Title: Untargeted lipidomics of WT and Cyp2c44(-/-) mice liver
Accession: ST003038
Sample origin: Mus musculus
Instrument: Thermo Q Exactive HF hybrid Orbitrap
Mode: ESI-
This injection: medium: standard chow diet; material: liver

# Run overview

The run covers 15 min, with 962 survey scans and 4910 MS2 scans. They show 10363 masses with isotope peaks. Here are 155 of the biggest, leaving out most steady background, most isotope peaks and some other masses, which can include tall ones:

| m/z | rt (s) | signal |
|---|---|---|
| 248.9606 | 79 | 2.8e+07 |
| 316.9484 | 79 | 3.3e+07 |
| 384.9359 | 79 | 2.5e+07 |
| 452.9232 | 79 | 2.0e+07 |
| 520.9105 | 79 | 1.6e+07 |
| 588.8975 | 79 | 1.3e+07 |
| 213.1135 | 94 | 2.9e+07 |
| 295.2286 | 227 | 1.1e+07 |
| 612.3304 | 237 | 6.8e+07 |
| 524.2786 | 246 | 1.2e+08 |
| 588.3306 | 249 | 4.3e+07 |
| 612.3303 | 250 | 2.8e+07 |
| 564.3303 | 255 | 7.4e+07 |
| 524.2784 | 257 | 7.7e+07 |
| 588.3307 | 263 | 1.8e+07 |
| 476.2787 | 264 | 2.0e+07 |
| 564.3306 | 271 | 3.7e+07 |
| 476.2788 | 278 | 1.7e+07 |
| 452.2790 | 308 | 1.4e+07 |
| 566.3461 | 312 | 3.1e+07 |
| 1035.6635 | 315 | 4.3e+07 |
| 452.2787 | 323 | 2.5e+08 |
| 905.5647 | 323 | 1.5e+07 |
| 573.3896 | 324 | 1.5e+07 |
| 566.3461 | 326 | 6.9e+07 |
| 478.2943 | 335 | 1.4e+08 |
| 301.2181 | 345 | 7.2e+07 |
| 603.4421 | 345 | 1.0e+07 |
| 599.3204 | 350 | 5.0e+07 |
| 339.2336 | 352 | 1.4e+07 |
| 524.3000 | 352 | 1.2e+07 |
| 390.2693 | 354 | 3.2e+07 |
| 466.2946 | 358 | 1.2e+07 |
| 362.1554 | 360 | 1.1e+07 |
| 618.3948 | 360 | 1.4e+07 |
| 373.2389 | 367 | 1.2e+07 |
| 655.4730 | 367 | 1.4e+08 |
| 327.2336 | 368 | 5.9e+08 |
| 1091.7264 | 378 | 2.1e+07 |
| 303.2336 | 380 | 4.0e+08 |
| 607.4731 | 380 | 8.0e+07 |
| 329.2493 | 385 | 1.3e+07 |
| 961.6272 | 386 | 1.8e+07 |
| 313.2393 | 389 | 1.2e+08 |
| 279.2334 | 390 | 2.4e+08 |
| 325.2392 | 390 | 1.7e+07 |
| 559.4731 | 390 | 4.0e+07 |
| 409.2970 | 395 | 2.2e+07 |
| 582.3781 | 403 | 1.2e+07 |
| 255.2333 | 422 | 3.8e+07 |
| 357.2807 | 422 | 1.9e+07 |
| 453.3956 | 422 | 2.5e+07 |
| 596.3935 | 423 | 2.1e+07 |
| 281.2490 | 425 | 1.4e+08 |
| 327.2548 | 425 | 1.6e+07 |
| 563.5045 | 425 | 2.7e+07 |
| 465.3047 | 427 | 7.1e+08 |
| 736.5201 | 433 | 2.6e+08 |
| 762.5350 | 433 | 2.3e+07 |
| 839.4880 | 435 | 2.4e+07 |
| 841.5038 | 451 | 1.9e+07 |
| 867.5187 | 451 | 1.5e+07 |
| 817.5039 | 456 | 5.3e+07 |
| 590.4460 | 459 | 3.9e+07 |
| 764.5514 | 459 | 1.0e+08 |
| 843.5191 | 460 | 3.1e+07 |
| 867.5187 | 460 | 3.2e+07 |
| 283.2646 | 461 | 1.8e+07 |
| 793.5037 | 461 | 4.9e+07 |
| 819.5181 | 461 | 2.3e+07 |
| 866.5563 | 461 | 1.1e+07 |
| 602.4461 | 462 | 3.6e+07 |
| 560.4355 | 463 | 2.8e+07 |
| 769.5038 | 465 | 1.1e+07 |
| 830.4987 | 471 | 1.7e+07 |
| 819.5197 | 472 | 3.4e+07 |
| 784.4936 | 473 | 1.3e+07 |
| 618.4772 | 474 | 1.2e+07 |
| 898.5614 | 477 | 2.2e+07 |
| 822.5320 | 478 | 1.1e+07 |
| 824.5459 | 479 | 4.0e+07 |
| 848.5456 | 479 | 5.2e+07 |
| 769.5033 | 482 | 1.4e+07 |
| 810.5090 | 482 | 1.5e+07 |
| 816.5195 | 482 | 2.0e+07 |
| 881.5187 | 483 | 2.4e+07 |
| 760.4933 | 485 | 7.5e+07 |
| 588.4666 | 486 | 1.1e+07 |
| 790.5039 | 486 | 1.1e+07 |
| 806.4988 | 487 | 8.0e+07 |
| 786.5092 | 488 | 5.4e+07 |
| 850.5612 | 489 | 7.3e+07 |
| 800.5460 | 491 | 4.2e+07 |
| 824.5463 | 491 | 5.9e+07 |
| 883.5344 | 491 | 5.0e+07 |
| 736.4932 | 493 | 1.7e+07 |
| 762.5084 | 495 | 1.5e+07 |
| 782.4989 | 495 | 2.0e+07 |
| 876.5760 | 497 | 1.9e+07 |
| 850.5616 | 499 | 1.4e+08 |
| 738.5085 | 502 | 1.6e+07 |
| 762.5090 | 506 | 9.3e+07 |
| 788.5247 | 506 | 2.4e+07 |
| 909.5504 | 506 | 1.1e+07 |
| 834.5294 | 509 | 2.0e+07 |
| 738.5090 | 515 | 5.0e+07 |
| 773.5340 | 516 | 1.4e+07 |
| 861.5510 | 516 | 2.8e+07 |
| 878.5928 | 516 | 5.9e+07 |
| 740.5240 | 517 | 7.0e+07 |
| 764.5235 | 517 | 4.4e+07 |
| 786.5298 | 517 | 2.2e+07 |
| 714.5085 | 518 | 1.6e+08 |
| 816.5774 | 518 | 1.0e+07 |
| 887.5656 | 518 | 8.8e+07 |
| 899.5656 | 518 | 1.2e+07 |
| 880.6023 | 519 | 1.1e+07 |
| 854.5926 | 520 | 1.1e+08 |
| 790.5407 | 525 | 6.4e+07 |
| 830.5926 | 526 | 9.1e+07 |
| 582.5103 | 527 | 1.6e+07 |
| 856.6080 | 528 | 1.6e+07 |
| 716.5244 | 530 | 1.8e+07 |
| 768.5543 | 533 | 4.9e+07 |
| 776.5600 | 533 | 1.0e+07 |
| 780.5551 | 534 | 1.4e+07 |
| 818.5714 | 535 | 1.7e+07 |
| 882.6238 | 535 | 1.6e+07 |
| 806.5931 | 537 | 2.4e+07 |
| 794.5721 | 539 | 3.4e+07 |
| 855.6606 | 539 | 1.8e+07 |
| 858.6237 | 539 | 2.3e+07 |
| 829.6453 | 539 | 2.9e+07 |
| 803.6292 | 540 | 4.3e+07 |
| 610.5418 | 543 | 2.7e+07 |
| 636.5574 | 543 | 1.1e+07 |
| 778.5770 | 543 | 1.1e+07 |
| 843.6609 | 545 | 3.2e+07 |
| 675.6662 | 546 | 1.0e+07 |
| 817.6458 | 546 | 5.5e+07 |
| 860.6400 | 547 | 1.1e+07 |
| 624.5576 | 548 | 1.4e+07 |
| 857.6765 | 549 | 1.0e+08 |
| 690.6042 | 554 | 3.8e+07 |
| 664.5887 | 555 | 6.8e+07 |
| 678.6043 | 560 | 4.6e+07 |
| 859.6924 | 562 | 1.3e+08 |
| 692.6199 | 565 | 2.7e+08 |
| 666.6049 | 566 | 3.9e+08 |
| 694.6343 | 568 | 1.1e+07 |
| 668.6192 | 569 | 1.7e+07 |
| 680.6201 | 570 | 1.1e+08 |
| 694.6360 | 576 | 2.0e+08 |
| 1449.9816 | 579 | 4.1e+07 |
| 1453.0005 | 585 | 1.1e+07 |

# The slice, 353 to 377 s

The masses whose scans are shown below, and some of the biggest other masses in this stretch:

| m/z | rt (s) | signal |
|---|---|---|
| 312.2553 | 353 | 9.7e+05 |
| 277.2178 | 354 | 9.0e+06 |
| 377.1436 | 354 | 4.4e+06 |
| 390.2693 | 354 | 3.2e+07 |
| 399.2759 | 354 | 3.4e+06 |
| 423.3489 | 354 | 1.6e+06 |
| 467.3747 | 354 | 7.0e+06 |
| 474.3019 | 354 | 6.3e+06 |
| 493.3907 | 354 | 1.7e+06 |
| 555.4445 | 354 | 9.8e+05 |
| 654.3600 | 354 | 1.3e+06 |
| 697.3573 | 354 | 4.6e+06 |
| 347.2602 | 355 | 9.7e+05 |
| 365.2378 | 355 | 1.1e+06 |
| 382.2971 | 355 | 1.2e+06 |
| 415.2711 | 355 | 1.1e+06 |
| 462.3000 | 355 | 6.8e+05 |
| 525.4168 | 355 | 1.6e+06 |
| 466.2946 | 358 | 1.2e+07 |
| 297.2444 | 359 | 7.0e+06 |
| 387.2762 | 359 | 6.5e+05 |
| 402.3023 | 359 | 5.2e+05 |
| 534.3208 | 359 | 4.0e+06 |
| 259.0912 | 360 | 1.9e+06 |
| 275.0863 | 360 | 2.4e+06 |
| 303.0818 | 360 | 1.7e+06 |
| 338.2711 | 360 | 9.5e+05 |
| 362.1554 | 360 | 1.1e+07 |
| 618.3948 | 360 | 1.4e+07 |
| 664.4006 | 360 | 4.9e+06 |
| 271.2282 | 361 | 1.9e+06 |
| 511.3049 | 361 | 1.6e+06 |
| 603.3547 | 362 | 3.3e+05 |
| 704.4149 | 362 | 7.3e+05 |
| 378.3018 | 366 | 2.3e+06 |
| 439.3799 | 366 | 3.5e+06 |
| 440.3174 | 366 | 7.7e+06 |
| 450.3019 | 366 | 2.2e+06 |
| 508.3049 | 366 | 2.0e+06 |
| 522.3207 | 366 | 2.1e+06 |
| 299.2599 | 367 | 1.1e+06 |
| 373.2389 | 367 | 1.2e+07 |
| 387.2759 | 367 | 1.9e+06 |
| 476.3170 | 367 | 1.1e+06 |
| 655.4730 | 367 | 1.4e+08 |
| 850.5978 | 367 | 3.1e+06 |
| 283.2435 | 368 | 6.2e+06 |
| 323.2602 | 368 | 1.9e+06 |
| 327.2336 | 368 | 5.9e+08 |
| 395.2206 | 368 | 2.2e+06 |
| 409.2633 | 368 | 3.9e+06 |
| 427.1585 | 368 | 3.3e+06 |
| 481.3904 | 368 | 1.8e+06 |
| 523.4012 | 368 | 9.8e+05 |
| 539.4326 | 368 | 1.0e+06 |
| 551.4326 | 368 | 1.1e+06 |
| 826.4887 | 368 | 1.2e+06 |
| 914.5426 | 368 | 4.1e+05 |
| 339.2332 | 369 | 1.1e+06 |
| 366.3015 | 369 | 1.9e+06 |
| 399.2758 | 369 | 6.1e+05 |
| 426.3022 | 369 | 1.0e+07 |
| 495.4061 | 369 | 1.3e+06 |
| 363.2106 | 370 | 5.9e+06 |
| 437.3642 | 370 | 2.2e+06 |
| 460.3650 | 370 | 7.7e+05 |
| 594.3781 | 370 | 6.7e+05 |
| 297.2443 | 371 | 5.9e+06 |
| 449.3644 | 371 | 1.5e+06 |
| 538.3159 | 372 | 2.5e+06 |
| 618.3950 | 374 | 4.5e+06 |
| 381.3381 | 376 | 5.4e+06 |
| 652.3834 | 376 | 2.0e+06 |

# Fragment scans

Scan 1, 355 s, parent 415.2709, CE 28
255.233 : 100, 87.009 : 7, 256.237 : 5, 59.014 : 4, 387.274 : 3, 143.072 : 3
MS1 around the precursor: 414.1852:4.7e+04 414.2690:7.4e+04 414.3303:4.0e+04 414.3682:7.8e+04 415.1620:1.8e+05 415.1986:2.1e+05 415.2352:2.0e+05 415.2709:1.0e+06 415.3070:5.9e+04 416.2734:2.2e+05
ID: Best ion formula, uncertain: C22H39O7-. Confidence 0.58.
Annotated peaks:
  59.014 C2H3O2-
  87.009 C3H3O3-
  255.233 C16H31O2-

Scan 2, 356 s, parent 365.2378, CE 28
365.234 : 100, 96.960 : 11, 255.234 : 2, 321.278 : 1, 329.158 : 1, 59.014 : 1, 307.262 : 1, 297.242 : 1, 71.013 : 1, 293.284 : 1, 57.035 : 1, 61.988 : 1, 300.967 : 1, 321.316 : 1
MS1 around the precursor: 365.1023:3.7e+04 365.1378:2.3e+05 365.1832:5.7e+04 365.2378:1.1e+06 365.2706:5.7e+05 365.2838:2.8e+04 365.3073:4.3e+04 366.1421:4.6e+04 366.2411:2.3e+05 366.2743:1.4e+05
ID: Small ions: 59.014 C2H3O2-, 57.035 C3H5O-. Candidate ion formulas, none certain: C18H37O5S-, score 0.41. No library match.

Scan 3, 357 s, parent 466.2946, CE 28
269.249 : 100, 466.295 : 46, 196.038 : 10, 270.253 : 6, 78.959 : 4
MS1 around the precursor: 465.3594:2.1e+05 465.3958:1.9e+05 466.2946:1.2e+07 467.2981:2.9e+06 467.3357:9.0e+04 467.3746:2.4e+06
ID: LPE 17:0, C22H46NO7P, [M-H]-; lysophosphatidylethanolamine by its class-specific fragments.
Annotated peaks:
  196.038 C5H11NO5P-
  269.249 C17H33O2-
  466.295 C22H45NO7P- (precursor)

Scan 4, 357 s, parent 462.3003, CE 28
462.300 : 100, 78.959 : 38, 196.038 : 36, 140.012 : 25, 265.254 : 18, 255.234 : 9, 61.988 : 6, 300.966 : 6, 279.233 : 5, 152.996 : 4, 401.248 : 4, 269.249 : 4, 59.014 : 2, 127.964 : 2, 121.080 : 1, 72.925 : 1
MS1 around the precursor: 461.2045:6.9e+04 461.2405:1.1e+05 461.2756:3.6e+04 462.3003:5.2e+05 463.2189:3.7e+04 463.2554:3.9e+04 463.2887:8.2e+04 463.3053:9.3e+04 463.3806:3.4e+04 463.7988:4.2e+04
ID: Ion formula C23H45NO6P-; adduct and structure open. Confidence 1.00. Class: Glycerophospholipids.
Annotated peaks:
  59.014 C2H3O2-
  78.959 O3P-
  140.012 C2H7NO4P-
  152.996 C3H6O5P-
  196.038 C5H11NO5P-
  255.234 C16H31O2-
  265.254 C18H33O-
  269.249 C17H33O2-
  279.233 C18H31O2-
  401.248 C21H38O5P- (C2H7NO lost)
  462.300 C23H45NO6P- (precursor)

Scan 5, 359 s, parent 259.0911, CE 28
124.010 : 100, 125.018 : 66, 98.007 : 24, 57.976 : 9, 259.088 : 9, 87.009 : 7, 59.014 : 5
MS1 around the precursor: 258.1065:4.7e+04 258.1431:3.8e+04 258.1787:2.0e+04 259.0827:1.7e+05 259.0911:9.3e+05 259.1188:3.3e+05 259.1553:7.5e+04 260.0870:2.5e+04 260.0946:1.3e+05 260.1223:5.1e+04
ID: Formula only (level 4): ion C14H15N2OS-; adduct uncertain.
Annotated peaks:
  57.976 CNS-
  98.007 C4H4NS-
  124.010 C5H4N2S-•
  125.018 C5H5N2S-

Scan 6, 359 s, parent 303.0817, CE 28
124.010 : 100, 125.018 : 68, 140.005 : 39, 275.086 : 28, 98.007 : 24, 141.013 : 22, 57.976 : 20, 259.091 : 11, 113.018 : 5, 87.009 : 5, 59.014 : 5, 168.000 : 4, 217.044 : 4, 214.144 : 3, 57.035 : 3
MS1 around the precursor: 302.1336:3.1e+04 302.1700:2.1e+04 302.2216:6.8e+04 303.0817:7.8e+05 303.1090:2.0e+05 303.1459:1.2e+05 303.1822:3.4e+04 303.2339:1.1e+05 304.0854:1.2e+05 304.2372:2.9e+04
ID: Formula only (level 4): ion C15H15N2O3S-; adduct uncertain.
Annotated peaks:
  57.976 CNS-
  59.014 C2H3O2-
  87.009 C3H3O3-
  98.007 C4H4NS-
  113.018 C4H5N2S-
  124.010 C5H4N2S-•
  125.018 C5H5N2S-
  140.005 C5H4N2OS-•
  141.013 C5H5N2OS-
  259.091 C14H15N2OS- (CO2 lost)
  275.086 C14H15N2O2S- (CO lost)

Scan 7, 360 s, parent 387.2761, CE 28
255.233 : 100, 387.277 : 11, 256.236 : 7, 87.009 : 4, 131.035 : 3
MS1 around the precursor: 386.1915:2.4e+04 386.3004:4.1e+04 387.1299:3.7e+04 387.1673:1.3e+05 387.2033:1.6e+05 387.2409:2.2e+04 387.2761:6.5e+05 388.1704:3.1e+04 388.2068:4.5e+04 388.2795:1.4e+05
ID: Best ion formula, uncertain: C21H39O6-. Confidence 0.89.
Annotated peaks:
  255.233 C16H31O2-
  387.277 C21H39O6- (precursor)

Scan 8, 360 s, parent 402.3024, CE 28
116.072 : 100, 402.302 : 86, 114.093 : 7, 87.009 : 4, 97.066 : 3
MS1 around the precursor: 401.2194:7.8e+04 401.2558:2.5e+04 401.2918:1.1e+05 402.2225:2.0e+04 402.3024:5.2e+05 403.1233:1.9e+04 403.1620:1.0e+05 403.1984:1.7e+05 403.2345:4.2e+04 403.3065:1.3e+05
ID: Ion C25H40NO3-, likely [M-H]- of C25H41NO3; structure open. Confidence 0.92.
Annotated peaks:
  114.093 C6H12NO-
  116.072 C5H10NO2-
  402.302 C25H40NO3- (precursor)

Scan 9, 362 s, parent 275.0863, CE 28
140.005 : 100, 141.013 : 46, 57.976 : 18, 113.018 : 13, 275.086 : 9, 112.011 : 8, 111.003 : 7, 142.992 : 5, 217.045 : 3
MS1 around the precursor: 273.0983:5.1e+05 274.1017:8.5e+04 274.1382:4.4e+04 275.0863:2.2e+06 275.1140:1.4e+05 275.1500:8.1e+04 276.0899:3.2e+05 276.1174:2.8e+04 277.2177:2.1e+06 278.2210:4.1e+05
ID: Ion formula C14H15N2O2S-; adduct and structure open. Confidence 0.97.
Annotated peaks:
  57.976 CNS-
  111.003 C4H3N2S-
  113.018 C4H5N2S-
  140.005 C5H4N2OS-•
  141.013 C5H5N2OS-
  142.992 C4H3N2O2S-
  275.086 C14H15N2O2S- (precursor)

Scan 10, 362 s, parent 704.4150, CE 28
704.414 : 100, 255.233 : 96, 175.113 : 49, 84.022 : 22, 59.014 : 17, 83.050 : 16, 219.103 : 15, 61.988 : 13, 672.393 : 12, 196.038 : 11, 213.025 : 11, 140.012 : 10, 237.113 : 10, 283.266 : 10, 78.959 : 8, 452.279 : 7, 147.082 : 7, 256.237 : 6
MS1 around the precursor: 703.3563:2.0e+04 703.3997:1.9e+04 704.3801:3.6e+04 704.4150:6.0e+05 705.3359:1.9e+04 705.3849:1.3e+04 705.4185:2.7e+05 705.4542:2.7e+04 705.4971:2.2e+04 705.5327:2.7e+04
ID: Ion formula C35H63NO11P-; adduct and structure open. Confidence 0.93.
Annotated peaks:
  59.014 C2H3O2-
  78.959 O3P-
  83.050 C5H7O-
  140.012 C2H7NO4P-
  147.082 C10H11O-
  175.113 C12H15O-
  196.038 C5H11NO5P-
  219.103 C13H15O3-
  237.113 C13H17O4-
  255.233 C16H31O2-
  452.279 C21H43NO7P-
  704.414 C35H63NO11P- (precursor)

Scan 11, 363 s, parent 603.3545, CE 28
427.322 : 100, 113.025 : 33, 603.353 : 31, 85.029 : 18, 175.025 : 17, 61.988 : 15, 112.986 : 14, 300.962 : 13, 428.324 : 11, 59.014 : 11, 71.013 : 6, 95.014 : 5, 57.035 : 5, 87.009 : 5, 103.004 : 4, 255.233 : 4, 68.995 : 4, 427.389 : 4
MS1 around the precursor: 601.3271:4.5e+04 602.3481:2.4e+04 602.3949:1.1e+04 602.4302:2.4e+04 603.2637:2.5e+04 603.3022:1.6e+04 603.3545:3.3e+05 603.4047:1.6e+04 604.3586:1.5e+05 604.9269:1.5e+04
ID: Best ion formula, uncertain: C34H51O9-. Confidence 0.66.
Annotated peaks:
  57.035 C3H5O-
  59.014 C2H3O2-
  71.013 C3H3O2-
  85.029 C4H5O2-
  87.009 C3H3O3-
  95.014 C5H3O2-
  103.004 C3H3O4-
  113.025 C5H5O3-
  175.025 C6H7O6-
  255.233 C16H31O2-
  427.322 C28H43O3-
  603.353 C34H51O9- (precursor)

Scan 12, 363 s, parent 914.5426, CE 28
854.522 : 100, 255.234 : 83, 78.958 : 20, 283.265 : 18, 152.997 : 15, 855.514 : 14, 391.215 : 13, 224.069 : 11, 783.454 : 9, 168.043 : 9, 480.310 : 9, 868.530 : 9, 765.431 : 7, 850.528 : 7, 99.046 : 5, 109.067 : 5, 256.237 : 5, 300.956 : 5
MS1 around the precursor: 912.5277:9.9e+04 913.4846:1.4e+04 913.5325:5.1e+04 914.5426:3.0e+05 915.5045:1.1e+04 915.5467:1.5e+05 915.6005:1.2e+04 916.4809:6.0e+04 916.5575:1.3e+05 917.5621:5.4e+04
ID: A weak lead: PC 38:6;O4, C46H80NO12P, [M+HCOO]-. Confidence 0.54.
Annotated peaks:
  78.958 O3P-
  99.046 C5H7O2-
  109.067 C7H9O-
  152.997 C3H6O5P-
  168.043 C4H11NO4P-
  224.069 C7H15NO5P-
  255.234 C16H31O2-
  283.265 C18H35O2-
  391.215 C25H29NO3-•
  480.310 C23H47NO7P-
  850.528 C46H77NO11P- (CH2O2 + H2O lost)
  854.522 C45H77NO12P- (C2H4O2 lost)

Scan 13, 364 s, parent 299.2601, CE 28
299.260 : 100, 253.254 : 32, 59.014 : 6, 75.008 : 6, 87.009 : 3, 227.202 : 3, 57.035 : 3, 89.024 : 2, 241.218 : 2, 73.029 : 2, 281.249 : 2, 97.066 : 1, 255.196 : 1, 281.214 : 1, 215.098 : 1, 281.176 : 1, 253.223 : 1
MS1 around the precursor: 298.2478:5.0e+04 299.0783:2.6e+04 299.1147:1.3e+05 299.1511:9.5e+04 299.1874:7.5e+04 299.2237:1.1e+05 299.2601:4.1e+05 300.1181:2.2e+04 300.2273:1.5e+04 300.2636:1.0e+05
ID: Ion formula C18H35O3-; adduct and structure open. Confidence 1.00.
Annotated peaks:
  57.035 C3H5O-
  59.014 C2H3O2-
  73.029 C3H5O2-
  75.008 C2H3O3-
  87.009 C3H3O3-
  89.024 C3H5O3-
  97.066 C6H9O-
  227.202 C14H27O2- (C4H8O lost)
  241.218 C15H29O2- (C3H6O lost)
  253.254 C17H33O- (CH2O2 lost)
  281.249 C18H33O2- (H2O lost)
  299.260 C18H35O3- (precursor)

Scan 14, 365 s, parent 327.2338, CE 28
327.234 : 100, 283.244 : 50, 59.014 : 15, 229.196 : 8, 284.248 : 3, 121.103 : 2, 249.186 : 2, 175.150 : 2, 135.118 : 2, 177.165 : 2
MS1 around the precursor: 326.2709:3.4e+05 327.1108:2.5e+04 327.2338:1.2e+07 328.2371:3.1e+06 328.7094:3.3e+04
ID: C22H32O2, seen as [M-H]-: FA 22:6.
Annotated peaks:
  59.014 C2H3O2-
  121.103 C9H13-
  135.118 C10H15-
  175.150 C13H19-
  177.165 C13H21-
  229.196 C17H25- (C5H6O2 lost)
  249.186 C16H25O2- (C6H6 lost)
  283.244 C21H31- (CO2 lost)
  327.234 C22H31O2- (precursor)

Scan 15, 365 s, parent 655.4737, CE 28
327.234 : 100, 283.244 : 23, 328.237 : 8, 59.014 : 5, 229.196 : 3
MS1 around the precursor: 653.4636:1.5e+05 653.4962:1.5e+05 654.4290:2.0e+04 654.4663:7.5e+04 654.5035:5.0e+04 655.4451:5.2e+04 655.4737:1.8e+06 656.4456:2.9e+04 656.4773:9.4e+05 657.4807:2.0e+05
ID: Comes out with scan 14, and together they fit one molecule, C22H32O2, as [M-H]- there and [2M-H]- here. So this ion is probably C44H63O4-.
Annotated peaks:
  59.014 C2H3O2-
  283.244 C21H31-
  327.234 C22H31O2-

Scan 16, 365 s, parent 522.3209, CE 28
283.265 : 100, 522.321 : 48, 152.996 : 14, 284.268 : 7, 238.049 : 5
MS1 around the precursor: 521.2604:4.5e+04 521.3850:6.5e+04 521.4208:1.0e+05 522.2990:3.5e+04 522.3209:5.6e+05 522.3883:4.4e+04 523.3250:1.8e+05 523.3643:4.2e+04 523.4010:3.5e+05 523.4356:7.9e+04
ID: Ion C25H49NO8P-, likely [M-H]- of C25H50NO8P; structure open. Confidence 0.99.
Annotated peaks:
  152.996 C3H6O5P-
  238.049 C7H13NO6P-
  283.265 C18H35O2-
  522.321 C25H49NO8P- (precursor)
Structure candidates for C25H50NO8P [M-H]-, most likely first:
  0.49 CCCCCCCCCCCCCCCCCC(=O)OCC(O)COP(=O)(O)OCCNC(C)=O
  0.51 none of these

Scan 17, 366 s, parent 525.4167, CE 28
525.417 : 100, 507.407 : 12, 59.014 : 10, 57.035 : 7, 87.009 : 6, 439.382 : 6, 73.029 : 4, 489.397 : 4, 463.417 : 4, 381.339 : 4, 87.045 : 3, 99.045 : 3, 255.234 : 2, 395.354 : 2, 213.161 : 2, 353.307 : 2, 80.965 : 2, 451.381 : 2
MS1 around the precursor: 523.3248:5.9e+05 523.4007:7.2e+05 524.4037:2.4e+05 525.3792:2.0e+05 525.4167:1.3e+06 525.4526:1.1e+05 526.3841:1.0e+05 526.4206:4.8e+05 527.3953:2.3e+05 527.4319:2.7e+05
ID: Best ion formula, uncertain: C31H57O6-. Confidence 0.81.
Annotated peaks:
  57.035 C3H5O-
  59.014 C2H3O2-
  73.029 C3H5O2-
  87.009 C3H3O3-
  87.045 C4H7O2-
  99.045 C5H7O2-
  255.234 C16H31O2-
  353.307 C22H41O3-
  381.339 C24H45O3-
  395.354 C25H47O3-
  439.382 C27H51O4- (C4H6O2 lost)
  451.381 C28H51O4- (C3H6O2 lost)
  463.417 C30H55O3- (CH2O3 lost)
  489.397 C31H53O4- (2 H2O lost)
  507.407 C31H55O5- (H2O lost)
  525.417 C31H57O6- (precursor)

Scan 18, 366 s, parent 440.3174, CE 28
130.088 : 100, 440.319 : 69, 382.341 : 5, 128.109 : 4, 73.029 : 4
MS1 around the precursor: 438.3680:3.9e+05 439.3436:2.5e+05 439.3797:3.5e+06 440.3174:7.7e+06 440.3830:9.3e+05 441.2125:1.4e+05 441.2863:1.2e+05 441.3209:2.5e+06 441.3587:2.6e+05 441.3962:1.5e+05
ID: Ion C28H42NO3-, likely [M-H]- of C28H43NO3; structure open. Confidence 0.95.
Annotated peaks:
  128.109 C7H14NO-
  130.088 C6H12NO2-
  440.319 C28H42NO3- (precursor)

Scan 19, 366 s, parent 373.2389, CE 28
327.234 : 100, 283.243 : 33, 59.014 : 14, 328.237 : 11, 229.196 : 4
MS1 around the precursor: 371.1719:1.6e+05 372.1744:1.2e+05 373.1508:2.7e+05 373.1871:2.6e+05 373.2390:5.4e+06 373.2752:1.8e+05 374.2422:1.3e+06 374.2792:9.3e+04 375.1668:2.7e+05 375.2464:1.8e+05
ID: Ion formula C23H33O4-; adduct and structure open. Confidence 1.00.
Annotated peaks:
  59.014 C2H3O2-
  229.196 C17H25-
  283.243 C21H31- (C2H2O4 lost)
  327.234 C22H31O2- (CH2O2 lost)

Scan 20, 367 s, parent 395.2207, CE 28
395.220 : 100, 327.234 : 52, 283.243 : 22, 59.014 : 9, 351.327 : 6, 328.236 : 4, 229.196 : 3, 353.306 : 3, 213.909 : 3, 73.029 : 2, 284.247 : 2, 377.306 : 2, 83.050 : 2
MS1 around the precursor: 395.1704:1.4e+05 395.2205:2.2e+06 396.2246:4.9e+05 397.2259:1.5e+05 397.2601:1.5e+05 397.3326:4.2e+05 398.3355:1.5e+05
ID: Elutes with scan 14, and the two masses fit one molecule, C22H32O2, as [M-H]- there and [M-H+HCOONa]- here. [M-H+HCOONa]- of FA 22:6, C22H32O2. Another ion of the same compound would help confirm this. Confidence 0.93.
Annotated peaks:
  59.014 C2H3O2-
  73.029 C3H5O2-
  229.196 C17H25-
  283.243 C21H31-
  327.234 C22H31O2- (CHNaO2 lost)
  395.220 C23H32NaO4- (precursor)

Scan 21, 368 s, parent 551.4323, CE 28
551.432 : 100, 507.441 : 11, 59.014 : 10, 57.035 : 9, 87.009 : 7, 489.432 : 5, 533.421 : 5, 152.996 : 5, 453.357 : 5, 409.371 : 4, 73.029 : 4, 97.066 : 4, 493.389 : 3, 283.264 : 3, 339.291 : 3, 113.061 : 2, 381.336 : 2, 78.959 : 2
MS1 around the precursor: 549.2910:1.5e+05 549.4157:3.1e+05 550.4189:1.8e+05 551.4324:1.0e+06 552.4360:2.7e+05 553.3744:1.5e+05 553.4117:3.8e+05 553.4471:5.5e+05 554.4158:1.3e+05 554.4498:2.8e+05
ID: Ion C33H59O6-, likely [M-H]- of C33H60O6; structure open. Confidence 0.93.
Annotated peaks:
  57.035 C3H5O-
  59.014 C2H3O2-
  73.029 C3H5O2-
  87.009 C3H3O3-
  97.066 C6H9O-
  113.061 C6H9O2-
  283.264 C18H35O2-
  339.291 C21H39O3-
  453.357 C27H49O5- (C6H10O lost)
  489.432 C32H57O3- (CH2O3 lost)
  493.389 C30H53O5- (C3H6O lost)
  507.441 C32H59O4- (CO2 lost)
  533.421 C33H57O5- (H2O lost)
  551.432 C33H59O6- (precursor)

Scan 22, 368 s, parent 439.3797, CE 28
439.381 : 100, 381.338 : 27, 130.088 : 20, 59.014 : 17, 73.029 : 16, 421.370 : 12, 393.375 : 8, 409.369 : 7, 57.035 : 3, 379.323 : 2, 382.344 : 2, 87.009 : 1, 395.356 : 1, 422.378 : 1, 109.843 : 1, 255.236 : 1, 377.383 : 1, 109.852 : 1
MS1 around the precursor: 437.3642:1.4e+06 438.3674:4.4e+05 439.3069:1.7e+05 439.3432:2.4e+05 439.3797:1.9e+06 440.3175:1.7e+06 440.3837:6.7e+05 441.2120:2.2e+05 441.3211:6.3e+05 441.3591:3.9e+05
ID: Ion formula C27H51O4-; adduct and structure open. Confidence 0.97.
Annotated peaks:
  57.035 C3H5O-
  59.014 C2H3O2-
  73.029 C3H5O2-
  87.009 C3H3O3-
  379.323 C24H43O3- (C3H8O lost)
  381.338 C24H45O3- (C3H6O lost)
  393.375 C26H49O2- (CH2O2 lost)
  409.369 C26H49O3- (CH2O lost)
  421.370 C27H49O3- (H2O lost)
  439.381 C27H51O4- (precursor)

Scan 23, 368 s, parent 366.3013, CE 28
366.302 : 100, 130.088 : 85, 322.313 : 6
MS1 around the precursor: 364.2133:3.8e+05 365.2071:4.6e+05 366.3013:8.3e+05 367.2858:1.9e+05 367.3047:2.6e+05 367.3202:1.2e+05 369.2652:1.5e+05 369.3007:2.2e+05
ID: Ion C22H40NO3-, likely [M-H]- of C22H41NO3; structure open. Confidence 0.98.
Annotated peaks:
  130.088 C6H12NO2-
  322.313 C21H40NO- (CO2 lost)
  366.302 C22H40NO3- (precursor)

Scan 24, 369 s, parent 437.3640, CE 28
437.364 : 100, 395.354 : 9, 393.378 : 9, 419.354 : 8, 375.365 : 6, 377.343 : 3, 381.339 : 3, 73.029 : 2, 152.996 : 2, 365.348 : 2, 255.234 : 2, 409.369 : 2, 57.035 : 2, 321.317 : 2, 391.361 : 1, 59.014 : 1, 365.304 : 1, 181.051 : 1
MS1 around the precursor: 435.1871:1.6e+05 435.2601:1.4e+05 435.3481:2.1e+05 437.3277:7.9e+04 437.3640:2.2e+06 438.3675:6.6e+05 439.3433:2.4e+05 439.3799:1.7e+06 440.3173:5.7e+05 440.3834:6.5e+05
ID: Ion formula C27H49O4-; adduct and structure open. Confidence 1.00.
Annotated peaks:
  57.035 C3H5O-
  59.014 C2H3O2-
  73.029 C3H5O2-
  255.234 C16H31O2-
  321.317 C22H41O-
  375.365 C26H47O- (CH2O3 lost)
  377.343 C25H45O2- (C2H4O2 lost)
  381.339 C24H45O3- (C3H4O lost)
  395.354 C25H47O3- (C2H2O lost)
  409.369 C26H49O3- (CO lost)
  419.354 C27H47O3- (H2O lost)
  437.364 C27H49O4- (precursor)

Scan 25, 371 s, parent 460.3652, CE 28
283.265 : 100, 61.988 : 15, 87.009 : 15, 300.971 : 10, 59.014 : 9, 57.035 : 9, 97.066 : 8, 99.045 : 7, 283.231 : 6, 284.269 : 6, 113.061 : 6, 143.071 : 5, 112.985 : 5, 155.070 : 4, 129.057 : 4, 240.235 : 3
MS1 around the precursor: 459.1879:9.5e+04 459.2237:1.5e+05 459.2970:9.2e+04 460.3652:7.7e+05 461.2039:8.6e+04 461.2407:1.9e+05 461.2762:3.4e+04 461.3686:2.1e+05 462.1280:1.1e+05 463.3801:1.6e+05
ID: Level 4: C25H50NO6-.
Annotated peaks:
  57.035 C3H5O-
  59.014 C2H3O2-
  87.009 C3H3O3-
  97.066 C6H9O-
  99.045 C5H7O2-
  113.061 C6H9O2-
  143.071 C7H11O3-
  283.265 C18H35O2-

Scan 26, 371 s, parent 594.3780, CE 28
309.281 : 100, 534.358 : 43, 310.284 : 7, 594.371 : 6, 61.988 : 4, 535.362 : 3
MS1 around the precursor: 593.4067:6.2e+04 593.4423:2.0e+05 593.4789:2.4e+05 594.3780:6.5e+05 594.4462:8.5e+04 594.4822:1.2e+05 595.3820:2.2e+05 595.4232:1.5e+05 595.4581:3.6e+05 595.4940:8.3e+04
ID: Level 3: LPC 20:1 | C28H56NO7P | [M+HCOO]-.
Annotated peaks:
  309.281 C20H37O2-
  534.358 C27H53NO7P- (C2H4O2 lost)

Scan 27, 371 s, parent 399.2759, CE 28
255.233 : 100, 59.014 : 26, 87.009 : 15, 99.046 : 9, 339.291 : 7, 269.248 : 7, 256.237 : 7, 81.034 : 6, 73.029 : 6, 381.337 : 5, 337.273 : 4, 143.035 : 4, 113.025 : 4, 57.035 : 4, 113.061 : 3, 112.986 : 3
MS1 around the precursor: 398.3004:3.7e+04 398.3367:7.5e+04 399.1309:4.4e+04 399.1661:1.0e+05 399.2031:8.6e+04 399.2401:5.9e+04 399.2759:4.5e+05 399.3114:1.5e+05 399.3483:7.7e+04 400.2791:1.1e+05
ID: Ion formula C22H39O6-; adduct and structure open. Confidence 1.00.
Annotated peaks:
  59.014 C2H3O2-
  73.029 C3H5O2-
  81.034 C5H5O-
  87.009 C3H3O3-
  99.046 C5H7O2-
  143.035 C6H7O4-
  255.233 C16H31O2-
  269.248 C17H33O2-

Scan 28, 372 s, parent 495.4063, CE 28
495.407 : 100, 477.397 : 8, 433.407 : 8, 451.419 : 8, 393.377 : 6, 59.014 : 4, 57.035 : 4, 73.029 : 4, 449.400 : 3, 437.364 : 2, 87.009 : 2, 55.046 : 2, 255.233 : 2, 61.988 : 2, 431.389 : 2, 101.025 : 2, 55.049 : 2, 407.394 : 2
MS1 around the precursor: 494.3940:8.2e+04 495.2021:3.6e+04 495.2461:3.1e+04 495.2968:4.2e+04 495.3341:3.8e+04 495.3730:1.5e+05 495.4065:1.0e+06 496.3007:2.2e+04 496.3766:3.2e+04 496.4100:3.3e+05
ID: Ion formula C30H55O5-; adduct and structure open. Confidence 0.98.
Annotated peaks:
  57.035 C3H5O-
  59.014 C2H3O2-
  73.029 C3H5O2-
  87.009 C3H3O3-
  101.025 C4H5O3-
  255.233 C16H31O2-
  431.389 C29H51O2- (CH2O2 + H2O lost)
  433.407 C29H53O2- (CH2O3 lost)
  437.364 C27H49O4- (C3H6O lost)
  449.400 C29H53O3- (CH2O2 lost)
  477.397 C30H53O4- (H2O lost)
  495.407 C30H55O5- (precursor)

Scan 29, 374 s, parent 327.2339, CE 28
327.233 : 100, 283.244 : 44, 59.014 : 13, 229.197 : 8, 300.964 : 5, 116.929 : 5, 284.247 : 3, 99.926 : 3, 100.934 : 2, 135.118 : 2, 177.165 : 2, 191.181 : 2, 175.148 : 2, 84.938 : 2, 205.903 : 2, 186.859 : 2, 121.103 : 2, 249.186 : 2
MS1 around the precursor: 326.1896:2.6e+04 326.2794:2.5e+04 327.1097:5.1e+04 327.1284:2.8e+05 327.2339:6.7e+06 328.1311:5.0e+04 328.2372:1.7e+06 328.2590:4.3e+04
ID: [M-H]- of FA 22:6, C22H32O2. Confidence 0.91.
Annotated peaks:
  59.014 C2H3O2-
  135.118 C10H15-
  177.165 C13H21-
  191.181 C14H23-
  229.197 C17H25- (C5H6O2 lost)
  283.244 C21H31- (CO2 lost)
  327.233 C22H31O2- (precursor)

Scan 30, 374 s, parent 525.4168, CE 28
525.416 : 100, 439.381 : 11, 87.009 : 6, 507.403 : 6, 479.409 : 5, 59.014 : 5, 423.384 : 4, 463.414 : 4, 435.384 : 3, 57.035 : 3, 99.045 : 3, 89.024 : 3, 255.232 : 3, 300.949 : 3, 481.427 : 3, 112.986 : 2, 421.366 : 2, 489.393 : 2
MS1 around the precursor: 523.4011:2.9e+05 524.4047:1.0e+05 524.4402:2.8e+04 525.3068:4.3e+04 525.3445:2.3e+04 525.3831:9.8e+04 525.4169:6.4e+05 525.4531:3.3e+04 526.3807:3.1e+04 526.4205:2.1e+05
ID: Ion formula C31H57O6-; adduct and structure open. Confidence 0.98.
Annotated peaks:
  57.035 C3H5O-
  59.014 C2H3O2-
  87.009 C3H3O3-
  89.024 C3H5O3-
  99.045 C5H7O2-
  255.232 C16H31O2-
  423.384 C27H51O3-
  435.384 C28H51O3- (C3H6O3 lost)
  439.381 C27H51O4- (C4H6O2 lost)
  481.427 C30H57O4- (CO2 lost)
  525.416 C31H57O6- (precursor)

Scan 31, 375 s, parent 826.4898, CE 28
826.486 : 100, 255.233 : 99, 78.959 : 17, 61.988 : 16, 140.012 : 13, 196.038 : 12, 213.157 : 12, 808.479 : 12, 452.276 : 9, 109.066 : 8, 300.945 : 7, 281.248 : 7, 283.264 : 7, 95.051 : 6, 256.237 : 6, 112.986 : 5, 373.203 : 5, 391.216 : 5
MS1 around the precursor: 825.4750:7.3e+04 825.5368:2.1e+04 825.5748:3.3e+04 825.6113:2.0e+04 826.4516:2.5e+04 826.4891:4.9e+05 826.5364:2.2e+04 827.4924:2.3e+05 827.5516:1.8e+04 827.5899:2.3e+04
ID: Ion formula C43H73NO12P-; adduct and structure open. Confidence 0.96.
Annotated peaks:
  78.959 O3P-
  95.051 C6H7O-
  109.066 C7H9O-
  140.012 C2H7NO4P-
  196.038 C5H11NO5P-
  255.233 C16H31O2-
  283.264 C18H35O2-
  373.203 C22H29O5-
  808.479 C43H71NO11P- (H2O lost)
  826.486 C43H73NO12P- (precursor)

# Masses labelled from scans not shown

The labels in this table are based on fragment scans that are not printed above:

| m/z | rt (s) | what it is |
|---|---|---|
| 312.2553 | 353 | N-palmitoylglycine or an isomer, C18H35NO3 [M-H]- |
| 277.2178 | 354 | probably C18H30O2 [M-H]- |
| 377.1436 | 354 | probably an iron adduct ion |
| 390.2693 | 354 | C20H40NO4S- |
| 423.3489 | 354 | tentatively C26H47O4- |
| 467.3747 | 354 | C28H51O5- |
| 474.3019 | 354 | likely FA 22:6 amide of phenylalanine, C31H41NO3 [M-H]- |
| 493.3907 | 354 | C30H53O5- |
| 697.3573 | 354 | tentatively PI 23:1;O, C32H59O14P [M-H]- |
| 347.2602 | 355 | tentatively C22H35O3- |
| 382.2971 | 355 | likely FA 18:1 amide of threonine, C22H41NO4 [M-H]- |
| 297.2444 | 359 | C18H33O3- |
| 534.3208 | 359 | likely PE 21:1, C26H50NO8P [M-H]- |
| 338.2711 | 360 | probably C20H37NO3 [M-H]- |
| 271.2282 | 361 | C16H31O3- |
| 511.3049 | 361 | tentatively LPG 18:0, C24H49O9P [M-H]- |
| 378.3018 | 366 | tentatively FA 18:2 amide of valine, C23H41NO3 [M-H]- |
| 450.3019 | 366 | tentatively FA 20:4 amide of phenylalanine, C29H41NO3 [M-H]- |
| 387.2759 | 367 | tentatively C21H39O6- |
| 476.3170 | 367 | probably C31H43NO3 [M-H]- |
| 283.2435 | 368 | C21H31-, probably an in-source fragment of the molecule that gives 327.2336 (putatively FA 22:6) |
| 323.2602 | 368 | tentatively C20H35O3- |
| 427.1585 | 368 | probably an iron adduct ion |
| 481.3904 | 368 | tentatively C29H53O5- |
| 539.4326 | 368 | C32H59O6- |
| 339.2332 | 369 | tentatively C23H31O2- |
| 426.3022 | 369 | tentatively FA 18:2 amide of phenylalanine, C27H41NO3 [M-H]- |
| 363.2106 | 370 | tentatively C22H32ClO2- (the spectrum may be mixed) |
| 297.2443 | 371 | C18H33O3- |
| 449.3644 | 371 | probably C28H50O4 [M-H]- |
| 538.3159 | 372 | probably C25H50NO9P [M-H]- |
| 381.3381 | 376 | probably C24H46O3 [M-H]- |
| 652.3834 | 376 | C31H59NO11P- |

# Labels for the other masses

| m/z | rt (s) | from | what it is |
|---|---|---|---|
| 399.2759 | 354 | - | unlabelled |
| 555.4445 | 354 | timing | probably [2M-H]- of the molecule that gives 277.2178 (C18H30O2) |
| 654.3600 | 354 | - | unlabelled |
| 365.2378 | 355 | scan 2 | unlabelled |
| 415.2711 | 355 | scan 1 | tentatively C22H39O7- |
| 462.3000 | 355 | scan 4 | C23H45NO6P- |
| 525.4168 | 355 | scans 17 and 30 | tentatively C31H57O6- |
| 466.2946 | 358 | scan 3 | LPE 17:0, C22H46NO7P [M-H]- |
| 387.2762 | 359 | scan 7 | tentatively C21H39O6- |
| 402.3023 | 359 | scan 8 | probably C25H41NO3 [M-H]- |
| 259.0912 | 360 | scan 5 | C14H15N2OS- |
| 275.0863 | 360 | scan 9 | C14H15N2O2S- |
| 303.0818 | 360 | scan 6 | C15H15N2O3S- |
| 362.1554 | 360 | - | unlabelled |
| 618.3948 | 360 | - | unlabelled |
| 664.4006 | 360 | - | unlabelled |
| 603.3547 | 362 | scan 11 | tentatively C34H51O9- |
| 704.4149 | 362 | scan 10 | C35H63NO11P- |
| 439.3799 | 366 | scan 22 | C27H51O4- |
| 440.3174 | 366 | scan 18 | probably C28H43NO3 [M-H]- |
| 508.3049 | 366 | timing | probably [M-H+HCOONa]- of the molecule that gives 440.3174 (C28H43NO3) |
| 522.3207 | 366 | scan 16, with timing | probably C25H50NO8P [M-H]-, though it may just be [M-H+CH3COONa]- of the molecule that gives 440.3174 (C28H43NO3) |
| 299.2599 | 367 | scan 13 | C18H35O3- |
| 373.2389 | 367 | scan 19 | C23H33O4- |
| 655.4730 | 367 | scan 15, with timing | probably [2M-H]- of the molecule that gives 327.2336 (putatively FA 22:6) |
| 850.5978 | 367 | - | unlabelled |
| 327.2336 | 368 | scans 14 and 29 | putatively FA 22:6, C22H32O2 [M-H]- |
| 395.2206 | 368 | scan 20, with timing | probably [M-H+HCOONa]- of the molecule that gives 327.2336 (putatively FA 22:6) |
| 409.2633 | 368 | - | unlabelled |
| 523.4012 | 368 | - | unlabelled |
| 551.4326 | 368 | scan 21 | probably C33H60O6 [M-H]- |
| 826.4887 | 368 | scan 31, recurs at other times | C43H73NO12P- (perhaps background, or a peak's tail) |
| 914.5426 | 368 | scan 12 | tentatively PC 38:6;O4, C46H80NO12P [M+HCOO]- |
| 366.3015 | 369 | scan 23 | probably C22H41NO3 [M-H]- |
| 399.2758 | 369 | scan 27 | C22H39O6- |
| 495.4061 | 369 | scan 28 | C30H55O5- |
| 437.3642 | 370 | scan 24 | C27H49O4- |
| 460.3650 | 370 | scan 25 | C25H50NO6- |
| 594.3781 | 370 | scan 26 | LPC 20:1, C28H56NO7P [M+HCOO]- |
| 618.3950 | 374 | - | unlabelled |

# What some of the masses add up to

- At 354 s, 2 masses probably come from one molecule, C18H30O2: 277.2178 [M-H]- and 555.4445 [2M-H]-.
- At 366 s, 2 masses probably come from one molecule, C28H43NO3: 440.3174 [M-H]- and 508.3049 [M-H+HCOONa]-.
- At 368 s, 4 masses probably come from one molecule, putatively FA 22:6 (C22H32O2): 327.2336 [M-H]-, 395.2206 [M-H+HCOONa]-, 655.4730 [2M-H]- and 283.2435 fragment.